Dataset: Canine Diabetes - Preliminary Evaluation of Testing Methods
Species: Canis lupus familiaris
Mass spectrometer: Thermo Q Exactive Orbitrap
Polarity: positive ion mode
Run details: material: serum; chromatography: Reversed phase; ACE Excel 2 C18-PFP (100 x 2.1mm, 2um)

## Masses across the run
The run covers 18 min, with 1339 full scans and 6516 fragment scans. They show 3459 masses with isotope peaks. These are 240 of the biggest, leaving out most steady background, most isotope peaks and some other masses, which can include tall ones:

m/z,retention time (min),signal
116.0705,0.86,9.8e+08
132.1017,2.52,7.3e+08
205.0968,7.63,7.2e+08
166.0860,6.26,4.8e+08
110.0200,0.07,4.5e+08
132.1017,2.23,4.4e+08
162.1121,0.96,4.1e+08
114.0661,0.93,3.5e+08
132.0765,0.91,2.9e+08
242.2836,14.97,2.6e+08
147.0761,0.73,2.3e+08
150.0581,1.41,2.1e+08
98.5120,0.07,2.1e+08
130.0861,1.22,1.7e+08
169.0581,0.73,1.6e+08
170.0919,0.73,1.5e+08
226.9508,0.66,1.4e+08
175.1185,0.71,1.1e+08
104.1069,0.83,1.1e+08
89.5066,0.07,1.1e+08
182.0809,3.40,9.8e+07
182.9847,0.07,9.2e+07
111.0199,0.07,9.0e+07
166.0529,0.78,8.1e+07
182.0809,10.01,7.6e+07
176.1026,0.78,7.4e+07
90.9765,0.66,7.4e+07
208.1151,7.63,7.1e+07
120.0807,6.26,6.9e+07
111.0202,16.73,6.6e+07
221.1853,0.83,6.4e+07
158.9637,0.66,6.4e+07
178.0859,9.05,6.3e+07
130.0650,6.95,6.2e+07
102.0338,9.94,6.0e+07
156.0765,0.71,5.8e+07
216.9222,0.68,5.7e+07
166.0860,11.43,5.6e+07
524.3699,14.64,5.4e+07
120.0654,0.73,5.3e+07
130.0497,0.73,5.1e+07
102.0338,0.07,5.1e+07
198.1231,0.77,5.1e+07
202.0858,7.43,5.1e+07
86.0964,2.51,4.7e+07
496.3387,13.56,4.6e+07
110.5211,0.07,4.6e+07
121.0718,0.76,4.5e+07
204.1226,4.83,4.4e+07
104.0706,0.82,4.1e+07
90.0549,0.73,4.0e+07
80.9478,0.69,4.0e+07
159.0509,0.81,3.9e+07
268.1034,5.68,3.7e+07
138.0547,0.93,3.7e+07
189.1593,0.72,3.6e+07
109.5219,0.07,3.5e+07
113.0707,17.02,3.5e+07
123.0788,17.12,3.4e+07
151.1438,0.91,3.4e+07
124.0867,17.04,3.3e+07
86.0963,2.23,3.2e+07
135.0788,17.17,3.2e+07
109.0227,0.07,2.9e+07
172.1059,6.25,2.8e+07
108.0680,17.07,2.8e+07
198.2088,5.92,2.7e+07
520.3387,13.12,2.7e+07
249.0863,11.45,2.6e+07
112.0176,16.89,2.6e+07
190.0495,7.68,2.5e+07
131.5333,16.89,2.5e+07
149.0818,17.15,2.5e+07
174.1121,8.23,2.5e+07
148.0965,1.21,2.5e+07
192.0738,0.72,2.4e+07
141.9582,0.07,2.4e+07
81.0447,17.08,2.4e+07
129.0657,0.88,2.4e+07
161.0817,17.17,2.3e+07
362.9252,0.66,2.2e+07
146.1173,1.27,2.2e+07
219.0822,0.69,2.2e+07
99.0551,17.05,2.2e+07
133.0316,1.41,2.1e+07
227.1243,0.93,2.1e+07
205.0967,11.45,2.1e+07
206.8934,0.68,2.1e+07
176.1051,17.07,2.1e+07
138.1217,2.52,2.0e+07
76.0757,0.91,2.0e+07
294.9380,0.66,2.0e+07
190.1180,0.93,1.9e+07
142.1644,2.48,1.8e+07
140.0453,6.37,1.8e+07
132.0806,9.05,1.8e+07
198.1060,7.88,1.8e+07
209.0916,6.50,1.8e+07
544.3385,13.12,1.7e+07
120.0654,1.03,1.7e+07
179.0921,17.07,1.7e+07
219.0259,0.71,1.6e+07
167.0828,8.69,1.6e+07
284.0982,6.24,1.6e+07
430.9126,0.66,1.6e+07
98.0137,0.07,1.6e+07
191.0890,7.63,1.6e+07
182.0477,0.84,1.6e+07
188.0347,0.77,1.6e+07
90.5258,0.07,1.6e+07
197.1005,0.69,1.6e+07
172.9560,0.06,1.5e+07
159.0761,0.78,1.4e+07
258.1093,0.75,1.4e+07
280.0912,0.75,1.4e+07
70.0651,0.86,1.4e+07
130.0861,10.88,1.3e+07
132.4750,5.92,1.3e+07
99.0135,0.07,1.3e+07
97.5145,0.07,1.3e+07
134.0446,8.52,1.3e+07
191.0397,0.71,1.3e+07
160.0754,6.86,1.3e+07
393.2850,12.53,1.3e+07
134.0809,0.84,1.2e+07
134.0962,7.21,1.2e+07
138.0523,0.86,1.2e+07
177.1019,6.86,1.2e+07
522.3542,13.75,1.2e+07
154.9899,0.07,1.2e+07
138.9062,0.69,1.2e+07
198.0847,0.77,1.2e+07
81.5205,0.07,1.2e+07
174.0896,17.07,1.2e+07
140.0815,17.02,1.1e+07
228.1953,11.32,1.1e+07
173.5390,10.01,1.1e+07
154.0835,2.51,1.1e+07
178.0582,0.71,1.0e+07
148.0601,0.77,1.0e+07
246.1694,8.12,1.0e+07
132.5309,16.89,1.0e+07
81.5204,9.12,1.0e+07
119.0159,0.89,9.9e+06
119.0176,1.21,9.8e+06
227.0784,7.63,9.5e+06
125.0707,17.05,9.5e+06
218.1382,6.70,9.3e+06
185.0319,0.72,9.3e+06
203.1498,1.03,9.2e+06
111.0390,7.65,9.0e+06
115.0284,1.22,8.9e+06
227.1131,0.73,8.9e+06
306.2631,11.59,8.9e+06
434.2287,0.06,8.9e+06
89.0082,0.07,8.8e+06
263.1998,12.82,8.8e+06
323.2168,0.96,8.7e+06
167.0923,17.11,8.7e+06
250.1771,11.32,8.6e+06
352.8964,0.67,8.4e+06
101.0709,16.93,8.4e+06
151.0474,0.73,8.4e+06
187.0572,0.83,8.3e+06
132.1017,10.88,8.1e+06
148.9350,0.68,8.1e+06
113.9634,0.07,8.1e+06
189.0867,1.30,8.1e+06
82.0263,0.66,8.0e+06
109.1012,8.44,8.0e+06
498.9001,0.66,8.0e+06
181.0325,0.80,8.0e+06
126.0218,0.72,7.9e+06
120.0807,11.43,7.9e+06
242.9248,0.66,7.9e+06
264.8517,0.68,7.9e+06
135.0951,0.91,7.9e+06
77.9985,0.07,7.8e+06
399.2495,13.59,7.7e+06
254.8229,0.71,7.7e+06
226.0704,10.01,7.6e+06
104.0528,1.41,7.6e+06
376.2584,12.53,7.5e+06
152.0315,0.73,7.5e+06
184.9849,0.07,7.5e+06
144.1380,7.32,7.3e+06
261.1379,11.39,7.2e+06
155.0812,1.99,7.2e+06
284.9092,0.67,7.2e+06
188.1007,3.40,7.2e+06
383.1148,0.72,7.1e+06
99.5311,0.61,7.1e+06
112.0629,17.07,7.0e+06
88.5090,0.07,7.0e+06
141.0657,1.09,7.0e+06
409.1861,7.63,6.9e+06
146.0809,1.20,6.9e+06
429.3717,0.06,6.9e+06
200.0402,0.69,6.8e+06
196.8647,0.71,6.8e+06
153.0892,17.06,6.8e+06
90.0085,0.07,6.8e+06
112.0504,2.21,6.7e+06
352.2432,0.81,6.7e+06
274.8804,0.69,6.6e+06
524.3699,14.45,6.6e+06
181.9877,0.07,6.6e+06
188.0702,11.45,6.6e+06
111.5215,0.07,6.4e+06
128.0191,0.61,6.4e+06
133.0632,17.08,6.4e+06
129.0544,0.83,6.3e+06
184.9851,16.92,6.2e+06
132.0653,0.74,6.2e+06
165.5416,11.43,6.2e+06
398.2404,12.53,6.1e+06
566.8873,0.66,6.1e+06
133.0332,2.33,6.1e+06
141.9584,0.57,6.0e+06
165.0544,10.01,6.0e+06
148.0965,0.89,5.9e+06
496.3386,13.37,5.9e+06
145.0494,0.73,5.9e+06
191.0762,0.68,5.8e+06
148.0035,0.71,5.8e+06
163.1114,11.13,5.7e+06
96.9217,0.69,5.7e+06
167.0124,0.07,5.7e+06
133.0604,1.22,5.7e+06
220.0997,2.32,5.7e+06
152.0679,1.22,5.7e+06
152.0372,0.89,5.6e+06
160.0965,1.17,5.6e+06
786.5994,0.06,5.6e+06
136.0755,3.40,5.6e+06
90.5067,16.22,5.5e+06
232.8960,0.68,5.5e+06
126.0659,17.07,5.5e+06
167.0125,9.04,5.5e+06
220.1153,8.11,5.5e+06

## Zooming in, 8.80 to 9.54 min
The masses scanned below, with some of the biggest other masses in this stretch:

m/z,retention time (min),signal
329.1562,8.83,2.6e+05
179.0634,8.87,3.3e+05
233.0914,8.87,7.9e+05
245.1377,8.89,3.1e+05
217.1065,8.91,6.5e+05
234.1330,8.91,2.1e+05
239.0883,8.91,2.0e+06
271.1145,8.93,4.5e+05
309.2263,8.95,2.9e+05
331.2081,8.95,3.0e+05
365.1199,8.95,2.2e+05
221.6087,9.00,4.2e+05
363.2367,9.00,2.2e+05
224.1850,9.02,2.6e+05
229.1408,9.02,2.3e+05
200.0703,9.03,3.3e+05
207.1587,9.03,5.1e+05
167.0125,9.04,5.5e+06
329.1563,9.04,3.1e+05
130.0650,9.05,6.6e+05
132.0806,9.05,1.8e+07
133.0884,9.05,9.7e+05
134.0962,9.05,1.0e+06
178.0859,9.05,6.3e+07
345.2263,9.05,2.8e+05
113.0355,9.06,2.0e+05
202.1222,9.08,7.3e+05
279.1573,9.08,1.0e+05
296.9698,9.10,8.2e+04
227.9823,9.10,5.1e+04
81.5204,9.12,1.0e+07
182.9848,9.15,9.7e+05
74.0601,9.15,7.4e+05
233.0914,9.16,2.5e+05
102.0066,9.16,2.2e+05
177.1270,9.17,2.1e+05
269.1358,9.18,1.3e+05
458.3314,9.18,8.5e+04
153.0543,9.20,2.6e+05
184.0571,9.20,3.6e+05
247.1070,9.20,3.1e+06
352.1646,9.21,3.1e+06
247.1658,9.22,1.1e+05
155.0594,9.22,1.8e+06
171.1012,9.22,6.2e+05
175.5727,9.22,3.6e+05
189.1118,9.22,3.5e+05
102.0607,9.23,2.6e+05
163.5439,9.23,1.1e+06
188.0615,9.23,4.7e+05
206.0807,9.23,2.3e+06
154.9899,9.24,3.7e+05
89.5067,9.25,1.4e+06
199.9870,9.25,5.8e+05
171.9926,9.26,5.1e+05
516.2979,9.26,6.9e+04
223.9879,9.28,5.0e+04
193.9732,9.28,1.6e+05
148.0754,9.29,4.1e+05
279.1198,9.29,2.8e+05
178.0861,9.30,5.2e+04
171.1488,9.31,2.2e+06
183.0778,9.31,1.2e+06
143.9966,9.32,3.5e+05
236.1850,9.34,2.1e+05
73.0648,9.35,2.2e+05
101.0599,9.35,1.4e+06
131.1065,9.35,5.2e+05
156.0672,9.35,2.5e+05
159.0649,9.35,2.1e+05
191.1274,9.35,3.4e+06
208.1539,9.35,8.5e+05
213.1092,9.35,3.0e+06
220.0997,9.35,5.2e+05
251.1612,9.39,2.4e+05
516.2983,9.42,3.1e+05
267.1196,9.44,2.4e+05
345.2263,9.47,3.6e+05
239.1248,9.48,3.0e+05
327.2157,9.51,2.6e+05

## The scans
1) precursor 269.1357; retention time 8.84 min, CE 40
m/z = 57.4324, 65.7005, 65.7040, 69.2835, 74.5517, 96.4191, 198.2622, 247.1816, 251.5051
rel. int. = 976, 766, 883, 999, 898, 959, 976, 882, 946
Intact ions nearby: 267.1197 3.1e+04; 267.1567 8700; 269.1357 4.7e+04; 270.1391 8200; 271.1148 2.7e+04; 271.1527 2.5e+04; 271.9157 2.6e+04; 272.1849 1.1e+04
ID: Tentative composition C12H22NaO5+. Another ion of the same compound would help confirm this. Some main peaks are unassigned, so the spectrum may be mixed.

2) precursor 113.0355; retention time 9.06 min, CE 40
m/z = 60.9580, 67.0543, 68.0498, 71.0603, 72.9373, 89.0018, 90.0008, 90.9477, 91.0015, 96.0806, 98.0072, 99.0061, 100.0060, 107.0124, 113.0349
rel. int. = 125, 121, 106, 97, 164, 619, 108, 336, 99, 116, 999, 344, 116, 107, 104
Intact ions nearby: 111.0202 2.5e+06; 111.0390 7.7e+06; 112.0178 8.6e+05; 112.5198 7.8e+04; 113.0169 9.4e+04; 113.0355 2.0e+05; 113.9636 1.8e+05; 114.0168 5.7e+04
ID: No annotation. The spectrum may be mixed.

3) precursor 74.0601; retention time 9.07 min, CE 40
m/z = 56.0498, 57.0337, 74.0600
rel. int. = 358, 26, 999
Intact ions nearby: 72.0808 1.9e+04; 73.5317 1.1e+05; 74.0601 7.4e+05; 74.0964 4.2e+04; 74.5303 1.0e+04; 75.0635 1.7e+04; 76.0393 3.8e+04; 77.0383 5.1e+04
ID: Tentatively Aminoacetone, CC(=O)CN (C3H7NO, [M+H]+). Estimated probability 0.52.
Chance of each structure for C3H7NO [M+H]+:
- 0.52 Aminoacetone, CC(=O)CN
- 0.48 other
Assigned peaks:
- m/z 56.0498 C3H6N+ (loss of H2O)
- m/z 57.0337 C3H5O+ (loss of NH3)
- m/z 74.0600 C3H8NO+ (precursor)

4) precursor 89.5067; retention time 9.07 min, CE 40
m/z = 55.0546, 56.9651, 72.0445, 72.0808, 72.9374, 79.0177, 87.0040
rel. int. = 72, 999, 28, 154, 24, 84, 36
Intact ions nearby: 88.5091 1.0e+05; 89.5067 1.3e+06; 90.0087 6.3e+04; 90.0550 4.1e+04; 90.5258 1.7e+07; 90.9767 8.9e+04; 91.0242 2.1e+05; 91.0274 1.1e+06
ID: Unassigned.

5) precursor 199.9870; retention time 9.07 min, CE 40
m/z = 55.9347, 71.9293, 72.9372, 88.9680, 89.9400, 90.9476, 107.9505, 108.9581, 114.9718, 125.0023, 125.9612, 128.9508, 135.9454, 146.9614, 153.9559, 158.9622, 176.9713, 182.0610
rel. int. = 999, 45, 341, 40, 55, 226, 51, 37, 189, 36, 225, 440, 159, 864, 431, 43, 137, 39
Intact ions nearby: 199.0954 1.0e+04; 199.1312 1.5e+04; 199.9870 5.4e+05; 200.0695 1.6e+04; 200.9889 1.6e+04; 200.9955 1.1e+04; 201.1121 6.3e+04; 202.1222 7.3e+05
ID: Reads as inorganic or metal-containing ion. Estimated probability 0.80.

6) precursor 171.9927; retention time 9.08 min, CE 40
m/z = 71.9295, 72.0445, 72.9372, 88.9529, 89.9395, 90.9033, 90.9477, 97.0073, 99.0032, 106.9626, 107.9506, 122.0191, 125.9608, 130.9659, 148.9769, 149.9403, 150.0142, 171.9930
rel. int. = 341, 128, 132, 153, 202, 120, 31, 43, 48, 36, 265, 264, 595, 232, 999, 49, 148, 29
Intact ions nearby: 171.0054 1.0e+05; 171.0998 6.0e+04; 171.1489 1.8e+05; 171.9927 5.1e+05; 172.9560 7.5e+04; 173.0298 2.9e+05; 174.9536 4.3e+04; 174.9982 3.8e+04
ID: Reads as inorganic or metal-containing ion. Estimated probability 0.80.

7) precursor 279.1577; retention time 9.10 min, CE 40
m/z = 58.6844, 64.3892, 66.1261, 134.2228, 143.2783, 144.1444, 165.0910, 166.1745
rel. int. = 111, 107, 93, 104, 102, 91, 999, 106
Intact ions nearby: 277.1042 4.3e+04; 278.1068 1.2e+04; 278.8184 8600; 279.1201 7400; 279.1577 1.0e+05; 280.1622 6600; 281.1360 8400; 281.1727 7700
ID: C16H23O4+; most likely C16H22O4 as [M+H]+. No structure assigned. A better scan would help confirm this. Estimated probability 0.92.
Chance of each structure for C16H22O4 [M+H]+:
- 0.46 alpha-Cehc, Cc1c(C)c2c(c(C)c1O)CCC(C)(CCC(=O)O)O2
- 0.07 Cc1c(C)c2c(c(C)c1O)CC(CCC(=O)O)C(C)O2
- 0.05 alpha-tocopheronolactone, Cc1c(C)c(O)c(CCC2(C)CCC(=O)O2)c(C)c1O
- 0.04 Cc1c(C)c2c(c(C)c1O)CC(CC(=O)O)C(C)(C)O2
- 0.38 other
Assigned peaks:
- m/z 165.0910 C10H13O2+ (loss of C6H10O2)

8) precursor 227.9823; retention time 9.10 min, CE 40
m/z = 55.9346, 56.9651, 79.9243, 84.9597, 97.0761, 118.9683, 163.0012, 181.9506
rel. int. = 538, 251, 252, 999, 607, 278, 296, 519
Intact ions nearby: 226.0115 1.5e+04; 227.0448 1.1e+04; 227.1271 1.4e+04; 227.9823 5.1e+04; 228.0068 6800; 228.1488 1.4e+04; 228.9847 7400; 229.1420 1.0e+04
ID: Reads as inorganic or metal-containing ion. Estimated probability 0.65.

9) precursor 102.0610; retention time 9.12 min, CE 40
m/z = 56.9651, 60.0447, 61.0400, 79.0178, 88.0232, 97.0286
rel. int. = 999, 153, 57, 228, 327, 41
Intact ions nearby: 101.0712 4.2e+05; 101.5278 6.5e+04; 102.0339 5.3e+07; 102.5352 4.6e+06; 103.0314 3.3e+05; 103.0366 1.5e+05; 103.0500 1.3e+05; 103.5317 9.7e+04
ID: No confident match or formula. The spectrum may be mixed.

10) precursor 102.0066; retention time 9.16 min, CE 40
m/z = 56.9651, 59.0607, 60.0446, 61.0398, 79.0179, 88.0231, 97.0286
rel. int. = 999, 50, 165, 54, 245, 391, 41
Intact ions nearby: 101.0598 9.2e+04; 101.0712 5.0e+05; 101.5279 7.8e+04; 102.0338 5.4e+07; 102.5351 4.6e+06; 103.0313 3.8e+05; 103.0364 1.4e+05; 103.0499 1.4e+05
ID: Not annotated. The spectrum may be mixed.

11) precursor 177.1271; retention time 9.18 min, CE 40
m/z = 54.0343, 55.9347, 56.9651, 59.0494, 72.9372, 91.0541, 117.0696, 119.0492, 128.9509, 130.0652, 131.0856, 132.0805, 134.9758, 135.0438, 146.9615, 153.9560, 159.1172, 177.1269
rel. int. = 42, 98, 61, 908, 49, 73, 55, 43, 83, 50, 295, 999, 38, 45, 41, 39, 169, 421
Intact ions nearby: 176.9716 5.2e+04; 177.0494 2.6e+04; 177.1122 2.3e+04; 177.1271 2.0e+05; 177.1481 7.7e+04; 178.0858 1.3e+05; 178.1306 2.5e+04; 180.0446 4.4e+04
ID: The ion is C12H17O+. Estimated probability 0.96.
Assigned peaks:
- m/z 59.0494 C3H7O+ (loss of C9H10)
- m/z 91.0541 C7H7+ (loss of C5H10O)
- m/z 117.0696 C9H9+ (loss of C3H8O)
- m/z 119.0492 C8H7O+ (loss of C4H10)
- m/z 131.0856 C10H11+ (loss of C2H6O)
- m/z 159.1172 C12H15+ (loss of H2O)
- m/z 177.1269 C12H17O+ (precursor)

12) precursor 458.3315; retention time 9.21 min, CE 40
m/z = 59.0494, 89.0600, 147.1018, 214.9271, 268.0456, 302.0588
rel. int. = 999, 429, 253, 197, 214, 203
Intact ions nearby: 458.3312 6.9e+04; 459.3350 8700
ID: C21H48NO9+; most likely C21H44O9 as [M+NH4]+. No structure assigned. A better scan would help confirm this. Estimated probability 0.91.
Chance of each structure for C21H44O9 [M+NH4]+:
- 0.15 CCCCOCCOCCOCCOCCOCCOCCOCCOCCOC
- 0.85 other
Assigned peaks:
- m/z 59.0494 C3H7O+
- m/z 89.0600 C4H9O2+
- m/z 147.1018 C7H15O3+

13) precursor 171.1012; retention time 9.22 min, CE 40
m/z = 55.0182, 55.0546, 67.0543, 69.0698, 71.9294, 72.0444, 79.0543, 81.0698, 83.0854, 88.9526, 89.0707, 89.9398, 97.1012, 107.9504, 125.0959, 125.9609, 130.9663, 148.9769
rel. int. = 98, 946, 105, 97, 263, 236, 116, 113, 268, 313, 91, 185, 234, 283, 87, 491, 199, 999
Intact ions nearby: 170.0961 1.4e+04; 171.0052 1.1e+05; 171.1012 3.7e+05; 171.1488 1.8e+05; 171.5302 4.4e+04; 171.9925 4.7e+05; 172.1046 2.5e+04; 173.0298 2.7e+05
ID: The ion is C9H15O3+. A better scan would help confirm this. Some main peaks are unassigned, so the spectrum may be mixed.

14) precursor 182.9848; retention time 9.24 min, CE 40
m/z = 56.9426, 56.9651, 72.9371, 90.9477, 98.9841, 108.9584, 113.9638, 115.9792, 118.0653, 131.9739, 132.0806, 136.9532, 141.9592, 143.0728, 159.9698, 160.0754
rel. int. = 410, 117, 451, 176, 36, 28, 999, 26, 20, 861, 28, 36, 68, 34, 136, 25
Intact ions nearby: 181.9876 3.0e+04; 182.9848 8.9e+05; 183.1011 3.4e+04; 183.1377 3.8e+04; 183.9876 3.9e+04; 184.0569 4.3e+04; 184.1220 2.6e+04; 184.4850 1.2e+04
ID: Reads as inorganic or metal-containing ion. Estimated probability 0.80.

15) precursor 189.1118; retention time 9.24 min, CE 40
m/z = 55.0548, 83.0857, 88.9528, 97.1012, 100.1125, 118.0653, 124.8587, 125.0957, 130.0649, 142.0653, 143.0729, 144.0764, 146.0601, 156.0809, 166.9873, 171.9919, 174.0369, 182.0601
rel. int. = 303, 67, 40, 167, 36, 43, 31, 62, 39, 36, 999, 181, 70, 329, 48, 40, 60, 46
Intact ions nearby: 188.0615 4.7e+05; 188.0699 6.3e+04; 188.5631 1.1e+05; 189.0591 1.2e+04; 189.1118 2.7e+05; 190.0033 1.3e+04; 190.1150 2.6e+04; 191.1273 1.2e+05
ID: The ion is C9H17O4+. A better scan would help confirm this. Some main peaks are unassigned, so the spectrum may be mixed.

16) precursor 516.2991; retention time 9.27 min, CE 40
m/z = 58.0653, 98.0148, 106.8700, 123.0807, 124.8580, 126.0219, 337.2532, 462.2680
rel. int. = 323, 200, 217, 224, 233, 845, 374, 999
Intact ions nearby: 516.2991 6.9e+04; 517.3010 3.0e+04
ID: C26H46NO7S+; most likely C26H45NO7S as [M+H]+. No structure assigned. Estimated probability 0.85. Likely class: Steroids and steroid derivatives.
Chance of each structure for C26H45NO7S [M+H]+:
- 0.27 taurohyocholic acid, CC(CCC(=O)NCCS(=O)(=O)O)C1CCC2C3C(O)C(O)C4CC(O)CCC4(C)C3CCC12C
- 0.09 CC(CCC(=O)NCCS(=O)(=O)O)C1CCC2C3(O)CCC4CC(O)CCC4(C)C3CC(O)C12C
- 0.07 Taurocholic acid, CC(CCC(=O)NCCS(=O)(=O)O)C1CCC2C3C(O)CC4CC(O)CCC4(C)C3CC(O)C12C
- 0.57 other
Assigned peaks:
- m/z 58.0653 C3H8N+
- m/z 123.0807 C8H11O+
- m/z 126.0219 C2H8NO3S+
- m/z 337.2532 C24H33O+
- m/z 462.2680 C26H40NO4S+ (loss of 3 H2O)

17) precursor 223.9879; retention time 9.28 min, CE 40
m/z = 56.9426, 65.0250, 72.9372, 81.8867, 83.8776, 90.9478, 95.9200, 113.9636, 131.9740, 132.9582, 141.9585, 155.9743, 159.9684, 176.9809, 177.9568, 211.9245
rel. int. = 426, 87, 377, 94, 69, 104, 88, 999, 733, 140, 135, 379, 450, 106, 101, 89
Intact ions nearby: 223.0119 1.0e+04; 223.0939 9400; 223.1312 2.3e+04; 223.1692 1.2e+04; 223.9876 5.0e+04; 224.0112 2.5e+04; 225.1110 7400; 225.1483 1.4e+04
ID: Reads as inorganic or metal-containing ion. Estimated probability 0.80.

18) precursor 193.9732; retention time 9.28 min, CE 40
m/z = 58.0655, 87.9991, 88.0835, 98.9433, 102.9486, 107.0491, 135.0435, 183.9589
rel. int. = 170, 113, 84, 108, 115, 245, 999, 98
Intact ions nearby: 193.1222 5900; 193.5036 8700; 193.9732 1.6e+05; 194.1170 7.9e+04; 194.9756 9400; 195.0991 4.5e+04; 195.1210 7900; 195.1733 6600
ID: Unassigned.

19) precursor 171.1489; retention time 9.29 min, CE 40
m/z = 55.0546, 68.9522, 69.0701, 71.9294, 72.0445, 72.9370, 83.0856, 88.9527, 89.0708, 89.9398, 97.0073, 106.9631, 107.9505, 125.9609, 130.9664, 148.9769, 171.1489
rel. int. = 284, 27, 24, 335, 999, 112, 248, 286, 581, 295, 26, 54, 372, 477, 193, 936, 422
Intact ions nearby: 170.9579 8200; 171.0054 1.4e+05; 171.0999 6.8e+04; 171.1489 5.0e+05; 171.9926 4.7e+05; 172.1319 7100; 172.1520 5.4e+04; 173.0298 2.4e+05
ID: [M+H]+ of C9H18N2O; a weak lead is 3-Cyclohexyl-1,1-dimethylurea, CN(C)C(=O)NC1CCCCC1 or something close to it. Some main peaks are unassigned, so the spectrum may be mixed.

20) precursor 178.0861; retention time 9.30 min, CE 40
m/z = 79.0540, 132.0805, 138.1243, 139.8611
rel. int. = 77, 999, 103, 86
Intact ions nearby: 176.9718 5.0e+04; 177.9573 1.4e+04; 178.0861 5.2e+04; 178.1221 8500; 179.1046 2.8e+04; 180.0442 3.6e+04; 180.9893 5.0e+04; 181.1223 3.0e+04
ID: C10H12NO2+; most likely C10H11NO2 as [M+H]+. No structure assigned. Estimated probability 0.73.
Chance of each structure for C10H11NO2 [M+H]+:
- 0.12 NC1(C(=O)O)Cc2ccccc2C1
- 0.04 O=C(O)C1NCCc2ccccc21
- 0.04 2-hydroxy-3-methyl-2,3-dihydroindole-1-carbaldehyde, CC1c2ccccc2N(C=O)C1O
- 0.80 other
Assigned peaks:
- m/z 79.0540 C6H7+ (loss of C4H5NO2)
- m/z 132.0805 C9H10N+ (loss of CH2O2)

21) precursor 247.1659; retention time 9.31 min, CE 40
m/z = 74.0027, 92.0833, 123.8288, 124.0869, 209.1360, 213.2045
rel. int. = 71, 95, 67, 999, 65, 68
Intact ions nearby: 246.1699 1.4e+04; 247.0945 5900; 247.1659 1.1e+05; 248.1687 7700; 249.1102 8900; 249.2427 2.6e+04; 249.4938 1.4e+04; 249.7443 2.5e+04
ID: Tentative composition C12H19N6+. A better scan would help confirm this. Estimated probability 0.80.
Assigned peaks:
- m/z 124.0869 C6H10N3+ (loss of C6H9N3)

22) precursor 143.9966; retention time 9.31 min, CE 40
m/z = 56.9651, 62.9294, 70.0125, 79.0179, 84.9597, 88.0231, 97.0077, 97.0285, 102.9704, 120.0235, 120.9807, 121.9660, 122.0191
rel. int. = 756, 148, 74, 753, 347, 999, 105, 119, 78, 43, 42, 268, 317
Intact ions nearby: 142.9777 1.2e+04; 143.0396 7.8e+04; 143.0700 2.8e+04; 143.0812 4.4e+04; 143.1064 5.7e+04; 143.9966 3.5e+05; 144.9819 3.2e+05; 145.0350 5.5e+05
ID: No confident match or formula.

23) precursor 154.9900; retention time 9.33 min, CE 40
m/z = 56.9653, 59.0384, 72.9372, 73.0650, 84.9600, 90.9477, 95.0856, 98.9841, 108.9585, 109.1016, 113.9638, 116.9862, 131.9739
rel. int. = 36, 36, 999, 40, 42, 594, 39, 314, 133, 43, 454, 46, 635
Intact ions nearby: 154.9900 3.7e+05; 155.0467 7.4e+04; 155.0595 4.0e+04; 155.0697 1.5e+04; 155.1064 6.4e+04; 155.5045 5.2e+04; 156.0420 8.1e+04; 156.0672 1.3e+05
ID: Reads as inorganic or metal-containing ion. Estimated probability 0.80.

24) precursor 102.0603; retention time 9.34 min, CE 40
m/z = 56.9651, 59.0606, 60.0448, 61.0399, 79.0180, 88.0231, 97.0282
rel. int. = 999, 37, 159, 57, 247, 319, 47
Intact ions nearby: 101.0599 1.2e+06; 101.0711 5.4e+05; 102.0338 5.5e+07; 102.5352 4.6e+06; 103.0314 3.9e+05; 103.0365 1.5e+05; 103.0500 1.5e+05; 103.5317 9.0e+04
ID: No annotation.

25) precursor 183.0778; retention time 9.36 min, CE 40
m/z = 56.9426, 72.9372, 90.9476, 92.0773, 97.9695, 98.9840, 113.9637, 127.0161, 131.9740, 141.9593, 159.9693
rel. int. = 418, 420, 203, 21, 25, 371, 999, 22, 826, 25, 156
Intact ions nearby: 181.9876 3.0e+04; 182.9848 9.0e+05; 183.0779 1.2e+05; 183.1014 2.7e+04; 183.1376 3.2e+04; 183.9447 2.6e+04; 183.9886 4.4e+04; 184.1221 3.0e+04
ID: The ion is C6H16O4P+. Some main peaks are unassigned, so the spectrum may be mixed. The spectrum may be mixed.

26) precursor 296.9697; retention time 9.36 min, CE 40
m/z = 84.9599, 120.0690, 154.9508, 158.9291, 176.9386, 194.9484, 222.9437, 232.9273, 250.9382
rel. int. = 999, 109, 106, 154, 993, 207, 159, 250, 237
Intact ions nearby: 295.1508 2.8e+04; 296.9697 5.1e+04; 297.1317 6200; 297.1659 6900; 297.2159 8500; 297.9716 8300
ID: Reads as inorganic or metal-containing ion. Estimated probability 0.80.

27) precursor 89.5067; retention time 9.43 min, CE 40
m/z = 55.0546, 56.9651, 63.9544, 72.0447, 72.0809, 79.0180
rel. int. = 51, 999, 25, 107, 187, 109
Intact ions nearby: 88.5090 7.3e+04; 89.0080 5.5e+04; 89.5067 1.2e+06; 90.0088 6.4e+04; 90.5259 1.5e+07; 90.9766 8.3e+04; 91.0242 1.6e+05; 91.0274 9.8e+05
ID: No confident match or formula.

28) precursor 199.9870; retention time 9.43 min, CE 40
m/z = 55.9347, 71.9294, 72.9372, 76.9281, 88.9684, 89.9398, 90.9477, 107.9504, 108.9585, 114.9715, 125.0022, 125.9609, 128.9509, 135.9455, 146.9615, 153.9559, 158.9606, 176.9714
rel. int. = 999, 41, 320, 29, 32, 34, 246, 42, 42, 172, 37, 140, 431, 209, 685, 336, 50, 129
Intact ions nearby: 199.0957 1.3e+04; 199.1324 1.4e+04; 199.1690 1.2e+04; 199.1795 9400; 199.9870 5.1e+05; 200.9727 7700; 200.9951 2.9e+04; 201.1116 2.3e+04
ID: Reads as inorganic or metal-containing ion. Estimated probability 0.80.

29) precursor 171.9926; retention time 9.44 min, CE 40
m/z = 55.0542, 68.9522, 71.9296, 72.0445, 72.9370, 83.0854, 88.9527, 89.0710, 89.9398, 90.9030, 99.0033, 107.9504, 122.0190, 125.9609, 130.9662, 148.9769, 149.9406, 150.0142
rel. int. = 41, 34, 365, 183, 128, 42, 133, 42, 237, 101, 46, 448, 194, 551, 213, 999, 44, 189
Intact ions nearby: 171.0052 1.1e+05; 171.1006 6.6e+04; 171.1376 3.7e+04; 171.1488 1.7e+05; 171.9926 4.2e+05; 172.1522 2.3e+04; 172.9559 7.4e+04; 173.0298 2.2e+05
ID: Reads as inorganic or metal-containing ion. Estimated probability 0.80.

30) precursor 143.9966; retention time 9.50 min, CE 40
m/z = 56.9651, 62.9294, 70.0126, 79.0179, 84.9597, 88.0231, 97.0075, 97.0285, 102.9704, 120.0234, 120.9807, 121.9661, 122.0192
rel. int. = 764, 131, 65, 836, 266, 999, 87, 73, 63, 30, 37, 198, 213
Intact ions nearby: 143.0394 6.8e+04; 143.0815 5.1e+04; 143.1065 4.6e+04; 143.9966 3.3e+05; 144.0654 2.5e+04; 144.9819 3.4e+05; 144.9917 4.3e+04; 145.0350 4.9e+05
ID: Unassigned.

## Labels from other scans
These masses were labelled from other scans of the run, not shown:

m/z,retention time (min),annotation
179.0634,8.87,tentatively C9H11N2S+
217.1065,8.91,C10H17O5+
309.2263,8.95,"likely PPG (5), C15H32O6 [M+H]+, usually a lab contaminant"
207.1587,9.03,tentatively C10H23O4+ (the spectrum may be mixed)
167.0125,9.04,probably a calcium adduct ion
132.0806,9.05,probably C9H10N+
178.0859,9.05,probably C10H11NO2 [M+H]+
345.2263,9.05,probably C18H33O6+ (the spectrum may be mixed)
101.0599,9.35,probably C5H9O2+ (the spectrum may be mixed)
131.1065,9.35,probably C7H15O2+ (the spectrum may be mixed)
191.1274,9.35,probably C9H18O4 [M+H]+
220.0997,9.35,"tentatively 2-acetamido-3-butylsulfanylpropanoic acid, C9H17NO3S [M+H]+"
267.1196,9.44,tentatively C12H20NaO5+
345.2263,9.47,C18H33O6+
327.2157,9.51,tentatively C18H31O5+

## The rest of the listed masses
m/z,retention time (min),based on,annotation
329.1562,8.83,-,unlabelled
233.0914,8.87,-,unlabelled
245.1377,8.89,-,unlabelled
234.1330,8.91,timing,probably [M+NH4]+ of the molecule that gives 217.1065 (C10H16O5)
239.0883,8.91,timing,probably [M+Na]+ of the molecule that gives 217.1065 (C10H16O5)
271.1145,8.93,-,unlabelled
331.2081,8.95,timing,"probably [M+Na]+ of the molecule that gives 309.2263 (likely PPG (5)), usually a lab contaminant"
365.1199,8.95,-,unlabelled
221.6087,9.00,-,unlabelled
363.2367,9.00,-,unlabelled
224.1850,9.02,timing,probably [M+NH4]+ of the molecule that gives 207.1587 (tentatively C10H22O4)
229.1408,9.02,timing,probably [M+Na]+ of the molecule that gives 207.1587 (tentatively C10H22O4)
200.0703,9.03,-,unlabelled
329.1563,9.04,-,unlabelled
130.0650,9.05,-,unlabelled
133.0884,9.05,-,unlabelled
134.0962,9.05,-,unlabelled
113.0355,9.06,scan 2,unlabelled
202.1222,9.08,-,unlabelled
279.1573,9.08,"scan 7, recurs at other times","probably C16H22O4 [M+H]+ (perhaps background, or a peak's tail)"
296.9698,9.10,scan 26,probably an inorganic or metal-containing ion
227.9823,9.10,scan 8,probably an inorganic or metal-containing ion
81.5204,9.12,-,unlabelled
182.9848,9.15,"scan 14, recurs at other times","probably an inorganic or metal-containing ion (perhaps background, or a peak's tail)"
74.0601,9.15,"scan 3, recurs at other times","tentatively Aminoacetone, C3H7NO [M+H]+ (perhaps background, or a peak's tail)"
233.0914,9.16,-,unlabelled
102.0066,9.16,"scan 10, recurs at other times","unlabelled (perhaps background, or a peak's tail)"
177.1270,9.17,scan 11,C12H17O+
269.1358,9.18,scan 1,tentatively C12H22NaO5+ (the spectrum may be mixed)
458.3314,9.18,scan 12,probably C21H44O9 [M+NH4]+
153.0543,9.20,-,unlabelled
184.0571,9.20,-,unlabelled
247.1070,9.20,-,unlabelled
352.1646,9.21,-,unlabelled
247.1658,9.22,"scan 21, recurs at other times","tentatively C12H19N6+ (perhaps background, or a peak's tail)"
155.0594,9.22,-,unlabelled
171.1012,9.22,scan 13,probably C9H15O3+ (the spectrum may be mixed)
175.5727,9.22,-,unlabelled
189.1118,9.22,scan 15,probably C9H17O4+ (the spectrum may be mixed)
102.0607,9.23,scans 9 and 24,unlabelled
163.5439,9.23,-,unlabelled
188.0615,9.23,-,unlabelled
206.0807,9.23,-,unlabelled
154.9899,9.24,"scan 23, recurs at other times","probably an inorganic or metal-containing ion (perhaps background, or a peak's tail)"
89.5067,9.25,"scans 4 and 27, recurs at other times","unlabelled (perhaps background, or a peak's tail)"
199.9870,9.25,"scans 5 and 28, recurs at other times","probably an inorganic or metal-containing ion (perhaps background, or a peak's tail)"
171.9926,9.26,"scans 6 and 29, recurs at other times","probably an inorganic or metal-containing ion (perhaps background, or a peak's tail)"
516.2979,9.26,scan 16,probably C26H45NO7S [M+H]+
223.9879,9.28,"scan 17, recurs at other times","probably an inorganic or metal-containing ion (perhaps background, or a peak's tail)"
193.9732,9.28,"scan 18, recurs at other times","unlabelled (perhaps background, or a peak's tail)"
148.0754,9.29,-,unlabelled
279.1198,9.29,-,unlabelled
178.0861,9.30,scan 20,probably C10H11NO2 [M+H]+
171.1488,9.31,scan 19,"tentatively 3-Cyclohexyl-1,1-dimethylurea or an isomer, C9H18N2O [M+H]+ (the spectrum may be mixed)"
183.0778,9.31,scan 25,probably C6H16O4P+ (the spectrum may be mixed)
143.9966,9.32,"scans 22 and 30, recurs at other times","unlabelled (perhaps background, or a peak's tail)"
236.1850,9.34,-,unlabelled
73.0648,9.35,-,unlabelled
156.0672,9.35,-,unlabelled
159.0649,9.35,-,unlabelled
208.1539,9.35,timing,probably [M+NH4]+ of the molecule that gives 191.1274 (C9H18O4)
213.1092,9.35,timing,probably [M+Na]+ of the molecule that gives 191.1274 (C9H18O4)
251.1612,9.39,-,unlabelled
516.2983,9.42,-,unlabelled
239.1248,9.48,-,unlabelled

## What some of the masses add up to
- At 8.91 min, 3 masses probably come from one molecule, C10H16O5: 217.1065 [M+H]+, 239.0883 [M+Na]+ and 234.1330 [M+NH4]+.
- At 8.95 min, 2 masses probably come from one molecule, likely PPG (5) (C15H32O6), usually a lab contaminant: 309.2263 [M+H]+ and 331.2081 [M+Na]+.
- At 9.03 min, 3 masses probably come from one molecule, C10H22O4: 207.1587 [M+H]+, 229.1408 [M+Na]+ and 224.1850 [M+NH4]+.
- At 9.35 min, 3 masses probably come from one molecule, C9H18O4: 191.1274 [M+H]+, 213.1092 [M+Na]+ and 208.1539 [M+NH4]+.